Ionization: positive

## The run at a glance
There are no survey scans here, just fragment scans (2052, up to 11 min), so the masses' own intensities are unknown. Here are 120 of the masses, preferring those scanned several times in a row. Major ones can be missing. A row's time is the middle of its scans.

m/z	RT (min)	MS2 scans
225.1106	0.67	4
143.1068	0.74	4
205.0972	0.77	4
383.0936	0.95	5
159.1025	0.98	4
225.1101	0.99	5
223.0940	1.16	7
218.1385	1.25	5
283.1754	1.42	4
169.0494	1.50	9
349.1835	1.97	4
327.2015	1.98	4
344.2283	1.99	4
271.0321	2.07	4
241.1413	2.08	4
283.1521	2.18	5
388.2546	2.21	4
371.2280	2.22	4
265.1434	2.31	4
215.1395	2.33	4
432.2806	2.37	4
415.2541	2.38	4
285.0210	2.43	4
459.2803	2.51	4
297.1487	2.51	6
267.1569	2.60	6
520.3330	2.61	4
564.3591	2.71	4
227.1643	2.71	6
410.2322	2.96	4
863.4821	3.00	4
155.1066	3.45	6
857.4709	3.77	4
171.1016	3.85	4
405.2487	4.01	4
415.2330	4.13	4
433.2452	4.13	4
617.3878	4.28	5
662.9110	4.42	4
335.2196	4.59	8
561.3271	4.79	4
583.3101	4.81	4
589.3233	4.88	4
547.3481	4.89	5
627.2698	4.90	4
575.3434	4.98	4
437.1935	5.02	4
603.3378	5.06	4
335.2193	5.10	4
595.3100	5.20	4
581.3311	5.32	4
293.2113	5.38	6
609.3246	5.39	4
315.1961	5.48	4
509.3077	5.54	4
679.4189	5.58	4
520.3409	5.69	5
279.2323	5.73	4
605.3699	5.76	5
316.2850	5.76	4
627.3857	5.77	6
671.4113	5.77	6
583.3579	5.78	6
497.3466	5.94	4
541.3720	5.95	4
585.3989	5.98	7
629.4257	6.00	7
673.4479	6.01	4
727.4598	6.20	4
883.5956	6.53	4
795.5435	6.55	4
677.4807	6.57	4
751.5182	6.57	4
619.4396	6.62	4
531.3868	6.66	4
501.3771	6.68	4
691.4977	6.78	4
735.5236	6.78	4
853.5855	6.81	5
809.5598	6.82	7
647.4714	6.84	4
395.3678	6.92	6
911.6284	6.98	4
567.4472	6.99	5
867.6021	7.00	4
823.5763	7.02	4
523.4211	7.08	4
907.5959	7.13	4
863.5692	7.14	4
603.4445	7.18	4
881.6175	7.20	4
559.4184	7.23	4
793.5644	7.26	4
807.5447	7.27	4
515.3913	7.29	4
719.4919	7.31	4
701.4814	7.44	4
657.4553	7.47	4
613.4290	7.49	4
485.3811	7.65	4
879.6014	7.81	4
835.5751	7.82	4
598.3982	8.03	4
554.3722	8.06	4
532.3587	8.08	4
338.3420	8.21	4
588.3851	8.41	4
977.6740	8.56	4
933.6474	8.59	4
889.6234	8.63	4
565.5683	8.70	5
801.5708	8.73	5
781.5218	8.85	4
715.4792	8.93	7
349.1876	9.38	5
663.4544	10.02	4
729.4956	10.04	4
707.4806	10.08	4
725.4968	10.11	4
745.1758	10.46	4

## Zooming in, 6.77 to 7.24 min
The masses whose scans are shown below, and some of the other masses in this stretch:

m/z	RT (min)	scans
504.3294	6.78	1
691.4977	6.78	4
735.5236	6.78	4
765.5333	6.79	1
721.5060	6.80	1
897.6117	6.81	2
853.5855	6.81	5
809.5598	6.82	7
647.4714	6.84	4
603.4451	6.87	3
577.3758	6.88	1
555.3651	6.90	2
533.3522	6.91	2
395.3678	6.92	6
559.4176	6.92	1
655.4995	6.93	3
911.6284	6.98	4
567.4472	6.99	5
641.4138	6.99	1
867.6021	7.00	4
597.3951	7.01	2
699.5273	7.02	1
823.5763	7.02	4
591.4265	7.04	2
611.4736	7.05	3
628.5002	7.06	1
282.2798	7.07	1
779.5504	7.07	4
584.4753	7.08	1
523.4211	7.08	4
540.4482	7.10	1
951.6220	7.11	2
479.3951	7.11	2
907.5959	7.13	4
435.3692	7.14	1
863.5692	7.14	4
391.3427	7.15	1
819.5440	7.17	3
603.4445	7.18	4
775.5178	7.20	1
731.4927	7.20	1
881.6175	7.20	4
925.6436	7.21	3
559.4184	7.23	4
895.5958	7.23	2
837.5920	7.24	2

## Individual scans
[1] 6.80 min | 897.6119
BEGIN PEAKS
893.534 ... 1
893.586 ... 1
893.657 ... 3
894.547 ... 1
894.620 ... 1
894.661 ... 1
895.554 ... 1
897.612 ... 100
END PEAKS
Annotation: Best ion formula, uncertain: C44H90NaO16+. This ion alone may not settle the call.

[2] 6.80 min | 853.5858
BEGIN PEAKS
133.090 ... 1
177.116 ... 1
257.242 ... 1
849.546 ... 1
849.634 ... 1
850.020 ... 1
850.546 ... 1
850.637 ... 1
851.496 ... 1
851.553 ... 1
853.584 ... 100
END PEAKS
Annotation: Best ion formula, uncertain: C42H86NaO15+. This ion alone may not settle the call.

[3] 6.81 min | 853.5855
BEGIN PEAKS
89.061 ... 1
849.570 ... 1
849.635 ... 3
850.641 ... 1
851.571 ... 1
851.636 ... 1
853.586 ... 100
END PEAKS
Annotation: Best ion formula, uncertain: C42H86NaO15+. This ion alone may not settle the call.

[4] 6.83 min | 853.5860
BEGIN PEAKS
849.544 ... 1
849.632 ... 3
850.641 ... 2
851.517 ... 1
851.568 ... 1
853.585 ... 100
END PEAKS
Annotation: Best ion formula, uncertain: C42H86NaO15+. This ion alone may not settle the call.

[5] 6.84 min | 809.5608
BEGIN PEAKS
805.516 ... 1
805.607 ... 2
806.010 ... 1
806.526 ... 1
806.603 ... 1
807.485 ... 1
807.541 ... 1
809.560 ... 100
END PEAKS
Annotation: Best ion formula, uncertain: C43H83KN2O7P+. This ion alone may not settle the call.

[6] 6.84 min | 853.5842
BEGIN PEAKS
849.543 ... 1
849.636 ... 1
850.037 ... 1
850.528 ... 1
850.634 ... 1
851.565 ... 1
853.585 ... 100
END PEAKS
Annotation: Best ion formula, uncertain: C42H86NaO15+. This ion alone may not settle the call.

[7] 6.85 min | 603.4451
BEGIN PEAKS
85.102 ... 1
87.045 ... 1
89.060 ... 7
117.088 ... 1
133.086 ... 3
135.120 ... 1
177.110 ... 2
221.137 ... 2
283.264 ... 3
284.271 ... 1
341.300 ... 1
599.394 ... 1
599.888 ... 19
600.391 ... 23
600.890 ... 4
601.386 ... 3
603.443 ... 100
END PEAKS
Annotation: Low-mass fragments fit 133.086 C6H13O3+, 89.060 C4H9O2+. Often a marker: 89.060 (polyethylene glycol unit); isomers are possible.

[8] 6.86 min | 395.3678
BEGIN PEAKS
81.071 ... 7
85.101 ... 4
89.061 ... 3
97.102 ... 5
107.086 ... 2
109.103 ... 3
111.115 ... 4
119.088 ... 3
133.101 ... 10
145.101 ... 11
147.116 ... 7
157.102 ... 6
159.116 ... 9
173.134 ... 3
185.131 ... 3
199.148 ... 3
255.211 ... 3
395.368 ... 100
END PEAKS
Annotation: Best ion formula, uncertain: C29H47+. Class: Steroids and steroid derivatives.
Ranked candidates: Ikshusterol, CCC(CCC(C)C1CCC2C3C(O)C=C4CC(O)CCC4(C)C3CCC12C)C(C)C as [M+H-2H2O]+ (19%); Stigmast-4-ene-3,6-diol, CCC(CCC(C)C1CCC2C3CC(O)C4=CC(O)CCC4(C)C3CCC12C)C(C)C as [M+H-2H2O]+ (4%); CCC(CCC(C)C1CCC2C3C=CC4=CC=CCC4(C)C3CCC12C)C(C)C as [M+H]+ (4%); none of these (73%)
Peaks: m/z 81.071 C6H9+; m/z 85.101 C6H13+; m/z 97.102 C7H13+; m/z 107.086 C8H11+; m/z 133.101 C10H13+; m/z 145.101 C11H13+; m/z 147.116 C11H15+; m/z 157.102 C12H13+; m/z 159.116 C12H15+; m/z 199.148 C15H19+; m/z 255.211 C19H27+; m/z 395.368 C29H47+ (precursor)

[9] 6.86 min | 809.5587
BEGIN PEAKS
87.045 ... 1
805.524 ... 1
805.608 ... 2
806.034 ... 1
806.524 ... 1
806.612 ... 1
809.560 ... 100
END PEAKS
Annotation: Best ion formula, uncertain: C43H83KN2O7P+. This ion alone may not settle the call.

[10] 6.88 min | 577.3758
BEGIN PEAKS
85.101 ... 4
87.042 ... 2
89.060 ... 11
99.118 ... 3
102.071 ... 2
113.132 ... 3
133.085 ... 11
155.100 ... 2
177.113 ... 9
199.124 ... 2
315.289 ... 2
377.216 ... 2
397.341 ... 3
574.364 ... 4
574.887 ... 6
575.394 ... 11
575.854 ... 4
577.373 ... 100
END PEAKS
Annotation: Best ion formula, uncertain: C33H53O8+. A better scan would help confirm this.

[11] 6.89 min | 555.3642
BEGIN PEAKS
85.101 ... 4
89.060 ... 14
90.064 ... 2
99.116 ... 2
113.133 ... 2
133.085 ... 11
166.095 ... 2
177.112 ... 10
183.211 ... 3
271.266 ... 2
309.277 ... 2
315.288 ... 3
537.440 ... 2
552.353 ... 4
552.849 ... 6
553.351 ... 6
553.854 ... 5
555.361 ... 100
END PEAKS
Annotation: Low-mass fragments fit 99.116 C7H15+, 89.060 C4H9O2+, 85.101 C6H13+. Often a marker: 89.060 (polyethylene glycol unit); isomers are possible.

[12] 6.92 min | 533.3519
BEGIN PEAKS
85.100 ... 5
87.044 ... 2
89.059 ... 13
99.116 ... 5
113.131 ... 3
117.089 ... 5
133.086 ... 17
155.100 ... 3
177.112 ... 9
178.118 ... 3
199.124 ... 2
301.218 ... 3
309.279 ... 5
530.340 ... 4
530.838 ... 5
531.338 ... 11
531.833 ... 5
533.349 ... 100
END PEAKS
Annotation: Low-mass fragments fit 133.086 C6H13O3+, 99.116 C7H15+, 89.059 C4H9O2+, 87.044 C4H7O2+. Often a marker: 133.086 (polyethylene glycol unit), 89.059 (polyethylene glycol unit); isomers are possible.

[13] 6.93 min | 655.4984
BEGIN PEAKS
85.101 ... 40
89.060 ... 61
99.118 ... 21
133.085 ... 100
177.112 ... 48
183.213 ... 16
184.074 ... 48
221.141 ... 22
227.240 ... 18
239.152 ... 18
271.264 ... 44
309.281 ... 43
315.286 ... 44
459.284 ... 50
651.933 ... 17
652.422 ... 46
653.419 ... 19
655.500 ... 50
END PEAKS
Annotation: Low-mass fragments fit 89.060 C4H9O2+, 85.101 C6H13+. Often a marker: 89.060 (polyethylene glycol unit); isomers are possible.

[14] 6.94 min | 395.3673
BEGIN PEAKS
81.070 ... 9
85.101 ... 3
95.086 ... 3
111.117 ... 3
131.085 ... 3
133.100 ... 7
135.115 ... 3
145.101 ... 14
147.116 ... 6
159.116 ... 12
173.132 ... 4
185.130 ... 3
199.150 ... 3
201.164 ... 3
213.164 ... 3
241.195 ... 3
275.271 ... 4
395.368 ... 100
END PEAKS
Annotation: Best ion formula, uncertain: C29H47+. Class: Steroids and steroid derivatives.
Ranked candidates: Ikshusterol, CCC(CCC(C)C1CCC2C3C(O)C=C4CC(O)CCC4(C)C3CCC12C)C(C)C as [M+H-2H2O]+ (19%); Stigmast-4-ene-3,6-diol, CCC(CCC(C)C1CCC2C3CC(O)C4=CC(O)CCC4(C)C3CCC12C)C(C)C as [M+H-2H2O]+ (4%); CCC(CCC(C)C1CCC2C3C=CC4=CC=CCC4(C)C3CCC12C)C(C)C as [M+H]+ (4%); none of these (73%)
Peaks: m/z 81.070 C6H9+; m/z 85.101 C6H13+; m/z 95.086 C7H11+; m/z 111.117 C8H15+; m/z 131.085 C10H11+; m/z 145.101 C11H13+; m/z 147.116 C11H15+; m/z 159.116 C12H15+; m/z 173.132 C13H17+; m/z 201.164 C15H21+; m/z 213.164 C16H21+; m/z 241.195 C18H25+; m/z 395.368 C29H47+ (precursor)

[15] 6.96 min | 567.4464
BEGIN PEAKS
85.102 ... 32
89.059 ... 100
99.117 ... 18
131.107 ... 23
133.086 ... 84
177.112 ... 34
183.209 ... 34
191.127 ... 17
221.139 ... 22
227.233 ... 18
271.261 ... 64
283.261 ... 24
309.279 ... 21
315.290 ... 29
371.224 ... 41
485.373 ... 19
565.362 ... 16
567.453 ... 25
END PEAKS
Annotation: Ion C30H63O9+, likely [M+H]+ of C30H62O9; structure open. Class: Organooxygen compounds.
Ranked candidates for C30H62O9 [M+H]+: CCCCCCCCCCCCCCOCCOCCOCCOCCOCCOCCOCCOCCO (41%); CCCCCCCCCCCCCOCCOCCOCCOCCOCCOCCOCCOCCOC (8%); none of these (51%)
Peaks: m/z 85.102 C6H13+; m/z 89.059 C4H9O2+; m/z 99.117 C7H15+; m/z 131.107 C7H15O2+; m/z 133.086 C6H13O3+; m/z 177.112 C8H17O4+; m/z 191.127 C9H19O4+; m/z 221.139 C10H21O5+; m/z 283.261 C18H35O2+; m/z 309.279 C20H37O2+; m/z 315.290 C19H39O3+

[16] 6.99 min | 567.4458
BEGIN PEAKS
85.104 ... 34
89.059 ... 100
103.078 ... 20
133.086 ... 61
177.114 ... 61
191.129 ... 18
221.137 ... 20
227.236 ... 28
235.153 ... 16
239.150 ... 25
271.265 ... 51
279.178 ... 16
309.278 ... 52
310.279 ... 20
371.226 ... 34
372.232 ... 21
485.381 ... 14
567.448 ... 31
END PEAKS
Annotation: Best ion formula, uncertain: C30H63O9+. A better scan would help confirm this.

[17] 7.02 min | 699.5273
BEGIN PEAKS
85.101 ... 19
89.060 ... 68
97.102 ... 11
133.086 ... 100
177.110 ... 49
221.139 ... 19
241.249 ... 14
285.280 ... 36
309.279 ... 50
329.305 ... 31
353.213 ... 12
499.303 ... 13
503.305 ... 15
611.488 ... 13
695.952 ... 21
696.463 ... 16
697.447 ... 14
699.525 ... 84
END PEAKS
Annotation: Ion C36H75O12+, likely [M+H]+ of C36H74O12; structure open. A better scan would help confirm this.
Ranked candidates for C36H74O12 [M+H]+: CCCCCCCCCCCCCCOCCOCCOCCOCCOCCOCCOCCOCCOCCOCCOCCO (10%); CCCCCCCCCCCCOCCCCOCCOCCOCCOCCOCCOCCOCCOCCOCCOCCO (3%); none of these (87%)
Peaks: m/z 85.101 C6H13+; m/z 89.060 C4H9O2+; m/z 133.086 C6H13O3+; m/z 221.139 C10H21O5+; m/z 309.279 C20H37O2+; m/z 329.305 C20H41O3+; m/z 503.305 C22H47O12+; m/z 699.525 C36H75O12+ (precursor)

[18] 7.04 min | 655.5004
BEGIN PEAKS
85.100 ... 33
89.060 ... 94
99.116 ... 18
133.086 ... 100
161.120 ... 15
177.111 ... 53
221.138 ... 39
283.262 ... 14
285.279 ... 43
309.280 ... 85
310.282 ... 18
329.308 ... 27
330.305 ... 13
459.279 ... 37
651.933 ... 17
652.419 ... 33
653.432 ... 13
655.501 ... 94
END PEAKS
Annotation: Ion C34H71O11+, likely [M+H]+ of C34H70O11; structure open. Class: Organooxygen compounds.
Ranked candidates for C34H70O11 [M+H]+: CCCCCCCCCCCCCCOCCOCCOCCOCCOCCOCCOCCOCCOCCOCCO (47%); none of these (53%)
Peaks: m/z 89.060 C4H9O2+; m/z 99.116 C7H15+; m/z 133.086 C6H13O3+; m/z 177.111 C8H17O4+; m/z 221.138 C10H21O5+; m/z 283.262 C18H35O2+; m/z 285.279 C18H37O2+; m/z 459.279 C20H43O11+; m/z 655.501 C34H71O11+ (precursor)

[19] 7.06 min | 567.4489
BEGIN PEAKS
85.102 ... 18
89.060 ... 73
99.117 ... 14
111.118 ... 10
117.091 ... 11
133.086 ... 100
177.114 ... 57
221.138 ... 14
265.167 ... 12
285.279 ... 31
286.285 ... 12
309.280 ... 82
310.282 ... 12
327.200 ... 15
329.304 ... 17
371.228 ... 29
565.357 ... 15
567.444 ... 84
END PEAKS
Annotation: Ion C30H63O9+, likely [M+H]+ of C30H62O9; structure open. Class: Organooxygen compounds.
Ranked candidates for C30H62O9 [M+H]+: CCCCCCCCCCCCCCOCCOCCOCCOCCOCCOCCOCCOCCO (49%); none of these (51%)
Peaks: m/z 89.060 C4H9O2+; m/z 99.117 C7H15+; m/z 117.091 C6H13O2+; m/z 133.086 C6H13O3+; m/z 221.138 C10H21O5+; m/z 285.279 C18H37O2+; m/z 327.200 C14H31O8+; m/z 329.304 C20H41O3+; m/z 371.228 C16H35O9+; m/z 567.444 C30H63O9+ (precursor)

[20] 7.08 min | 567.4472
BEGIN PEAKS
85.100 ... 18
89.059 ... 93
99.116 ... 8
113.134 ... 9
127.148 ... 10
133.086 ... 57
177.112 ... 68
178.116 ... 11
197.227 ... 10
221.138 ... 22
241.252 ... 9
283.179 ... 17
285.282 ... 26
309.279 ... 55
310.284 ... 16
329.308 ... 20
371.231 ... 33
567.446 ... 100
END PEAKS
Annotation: Ion C30H63O9+, likely [M+H]+ of C30H62O9; structure open.
Ranked candidates for C30H62O9 [M+H]+: CCCCCCCCCCCCCCOCCOCCOCCOCCOCCOCCOCCOCCO (49%); none of these (51%)
Peaks: m/z 89.059 C4H9O2+; m/z 99.116 C7H15+; m/z 127.148 C9H19+; m/z 133.086 C6H13O3+; m/z 177.112 C8H17O4+; m/z 221.138 C10H21O5+; m/z 241.252 C16H33O+; m/z 309.279 C20H37O2+; m/z 567.446 C30H63O9+ (precursor)

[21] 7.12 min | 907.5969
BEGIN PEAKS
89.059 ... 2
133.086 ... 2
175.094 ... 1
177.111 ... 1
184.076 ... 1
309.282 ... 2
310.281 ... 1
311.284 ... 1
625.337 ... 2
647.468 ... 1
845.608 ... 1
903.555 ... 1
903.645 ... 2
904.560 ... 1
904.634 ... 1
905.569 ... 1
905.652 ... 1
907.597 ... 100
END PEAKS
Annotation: Low-mass fragments fit 133.086 C6H13O3+, 89.059 C4H9O2+. Often a marker: 133.086 (polyethylene glycol unit), 89.059 (polyethylene glycol unit); isomers are possible.

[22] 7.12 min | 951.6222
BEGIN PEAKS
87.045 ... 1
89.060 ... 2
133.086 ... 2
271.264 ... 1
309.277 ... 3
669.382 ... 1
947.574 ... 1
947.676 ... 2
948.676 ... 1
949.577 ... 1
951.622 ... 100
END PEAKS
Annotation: Low-mass fragments fit 133.086 C6H13O3+, 89.060 C4H9O2+. Often a marker: 133.086 (polyethylene glycol unit), 89.060 (polyethylene glycol unit); isomers are possible.

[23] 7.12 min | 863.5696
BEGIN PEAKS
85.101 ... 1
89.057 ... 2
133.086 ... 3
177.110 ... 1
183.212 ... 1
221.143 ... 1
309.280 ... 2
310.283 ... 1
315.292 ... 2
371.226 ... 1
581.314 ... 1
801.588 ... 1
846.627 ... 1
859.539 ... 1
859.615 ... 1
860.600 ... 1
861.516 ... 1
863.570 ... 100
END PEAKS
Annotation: Low-mass fragments fit 133.086 C6H13O3+, 85.101 C6H13+. Often a marker: 133.086 (polyethylene glycol unit); isomers are possible.

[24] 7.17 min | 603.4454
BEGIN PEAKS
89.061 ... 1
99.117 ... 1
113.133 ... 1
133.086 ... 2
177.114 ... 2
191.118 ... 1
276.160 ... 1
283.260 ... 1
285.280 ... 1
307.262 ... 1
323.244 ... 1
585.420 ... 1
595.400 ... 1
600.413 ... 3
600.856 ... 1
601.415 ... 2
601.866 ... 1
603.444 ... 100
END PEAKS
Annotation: Best ion formula, uncertain: C31H64NaO9+. This ion alone may not settle the call.

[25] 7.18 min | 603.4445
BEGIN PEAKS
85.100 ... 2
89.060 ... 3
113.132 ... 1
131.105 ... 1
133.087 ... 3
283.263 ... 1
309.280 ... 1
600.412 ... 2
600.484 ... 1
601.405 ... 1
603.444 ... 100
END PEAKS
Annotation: Best ion formula, uncertain: C31H64NaO9+. This ion alone may not settle the call.

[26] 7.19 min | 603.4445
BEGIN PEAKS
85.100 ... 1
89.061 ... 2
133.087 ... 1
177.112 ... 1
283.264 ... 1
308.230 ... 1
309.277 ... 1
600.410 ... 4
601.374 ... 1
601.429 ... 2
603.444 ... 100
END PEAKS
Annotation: Best ion formula, uncertain: C31H64NaO9+. This ion alone may not settle the call.

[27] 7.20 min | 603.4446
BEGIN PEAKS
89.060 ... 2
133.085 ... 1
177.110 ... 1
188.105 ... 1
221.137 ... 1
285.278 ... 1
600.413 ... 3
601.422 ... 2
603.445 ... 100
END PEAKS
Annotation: Best ion formula, uncertain: C31H64NaO9+. This ion alone may not settle the call.

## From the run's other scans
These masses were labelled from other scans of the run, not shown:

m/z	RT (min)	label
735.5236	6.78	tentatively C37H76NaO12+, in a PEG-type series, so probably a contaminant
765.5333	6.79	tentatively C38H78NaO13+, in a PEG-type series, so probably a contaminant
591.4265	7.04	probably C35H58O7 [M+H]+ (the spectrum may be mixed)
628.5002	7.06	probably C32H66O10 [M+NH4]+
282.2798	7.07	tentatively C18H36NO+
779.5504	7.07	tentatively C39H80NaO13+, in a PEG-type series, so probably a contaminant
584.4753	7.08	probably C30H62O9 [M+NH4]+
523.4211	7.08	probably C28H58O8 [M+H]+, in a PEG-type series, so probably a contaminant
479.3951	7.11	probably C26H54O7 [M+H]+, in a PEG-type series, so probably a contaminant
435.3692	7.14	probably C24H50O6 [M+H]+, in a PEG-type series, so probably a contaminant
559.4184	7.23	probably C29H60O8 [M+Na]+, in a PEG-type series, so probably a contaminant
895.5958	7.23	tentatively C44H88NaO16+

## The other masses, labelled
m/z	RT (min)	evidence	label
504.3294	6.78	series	probably a PEG-type polymer or detergent, one of a series with steps of C2H4O
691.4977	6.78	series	probably a PEG-type polymer or detergent, one of a series with steps of C2H4O
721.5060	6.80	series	probably a PEG-type polymer or detergent, one of a series with steps of C2H4O
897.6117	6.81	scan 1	tentatively C44H90NaO16+, in a PEG-type series, so probably a contaminant
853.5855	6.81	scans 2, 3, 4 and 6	tentatively C42H86NaO15+, in a PEG-type series, so probably a contaminant
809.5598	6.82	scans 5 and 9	tentatively C43H83KN2O7P+
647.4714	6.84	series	probably a PEG-type polymer or detergent, one of a series with steps of C2H4O
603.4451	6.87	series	probably a PEG-type polymer or detergent, one of a series with steps of C2H4O
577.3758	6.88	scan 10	tentatively C33H53O8+
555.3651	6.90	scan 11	unknown
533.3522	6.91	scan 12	unknown
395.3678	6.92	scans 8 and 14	tentatively C29H47+
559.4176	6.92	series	probably a PEG-type polymer or detergent, one of a series with steps of C2H4O
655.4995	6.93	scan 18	probably C34H70O11 [M+H]+, in a PEG-type series, so probably a contaminant
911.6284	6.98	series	probably a PEG-type polymer or detergent, one of a series with steps of C2H4O
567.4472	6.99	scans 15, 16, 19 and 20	probably C30H62O9 [M+H]+, in a PEG-type series, so probably a contaminant
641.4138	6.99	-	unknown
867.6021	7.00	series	probably a PEG-type polymer or detergent, one of a series with steps of C2H4O
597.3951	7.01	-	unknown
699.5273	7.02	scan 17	probably C36H74O12 [M+H]+, in a PEG-type series, so probably a contaminant
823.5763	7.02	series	probably a PEG-type polymer or detergent, one of a series with steps of C2H4O
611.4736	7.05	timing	probably [M+H]+ of the molecule that gives 628.5002 (C32H66O10)
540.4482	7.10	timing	probably [M+NH4]+ of the molecule that gives 523.4211 (C28H58O8), in a PEG-type series, so probably a contaminant
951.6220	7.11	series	probably a PEG-type polymer or detergent, one of a series with steps of C2H4O
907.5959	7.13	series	probably a PEG-type polymer or detergent, one of a series with steps of C2H4O
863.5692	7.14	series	probably a PEG-type polymer or detergent, one of a series with steps of C2H4O
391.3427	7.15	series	probably a PEG-type polymer or detergent, one of a series with steps of C2H4O
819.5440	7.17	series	probably a PEG-type polymer or detergent, one of a series with steps of C2H4O
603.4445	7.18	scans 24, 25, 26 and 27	tentatively C31H64NaO9+, in a PEG-type series, so probably a contaminant
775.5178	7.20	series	probably a PEG-type polymer or detergent, one of a series with steps of C2H4O
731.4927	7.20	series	probably a PEG-type polymer or detergent, one of a series with steps of C2H4O
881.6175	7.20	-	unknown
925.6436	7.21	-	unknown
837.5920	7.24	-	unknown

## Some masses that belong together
- At 7.06 min, 2 masses probably come from one molecule, C32H66O10: 628.5002 [M+NH4]+ and 611.4736 [M+H]+.
- At 7.08 min, 2 masses probably come from one molecule, C28H58O8, in a PEG-type series, so probably a contaminant: 523.4211 [M+H]+ and 540.4482 [M+NH4]+.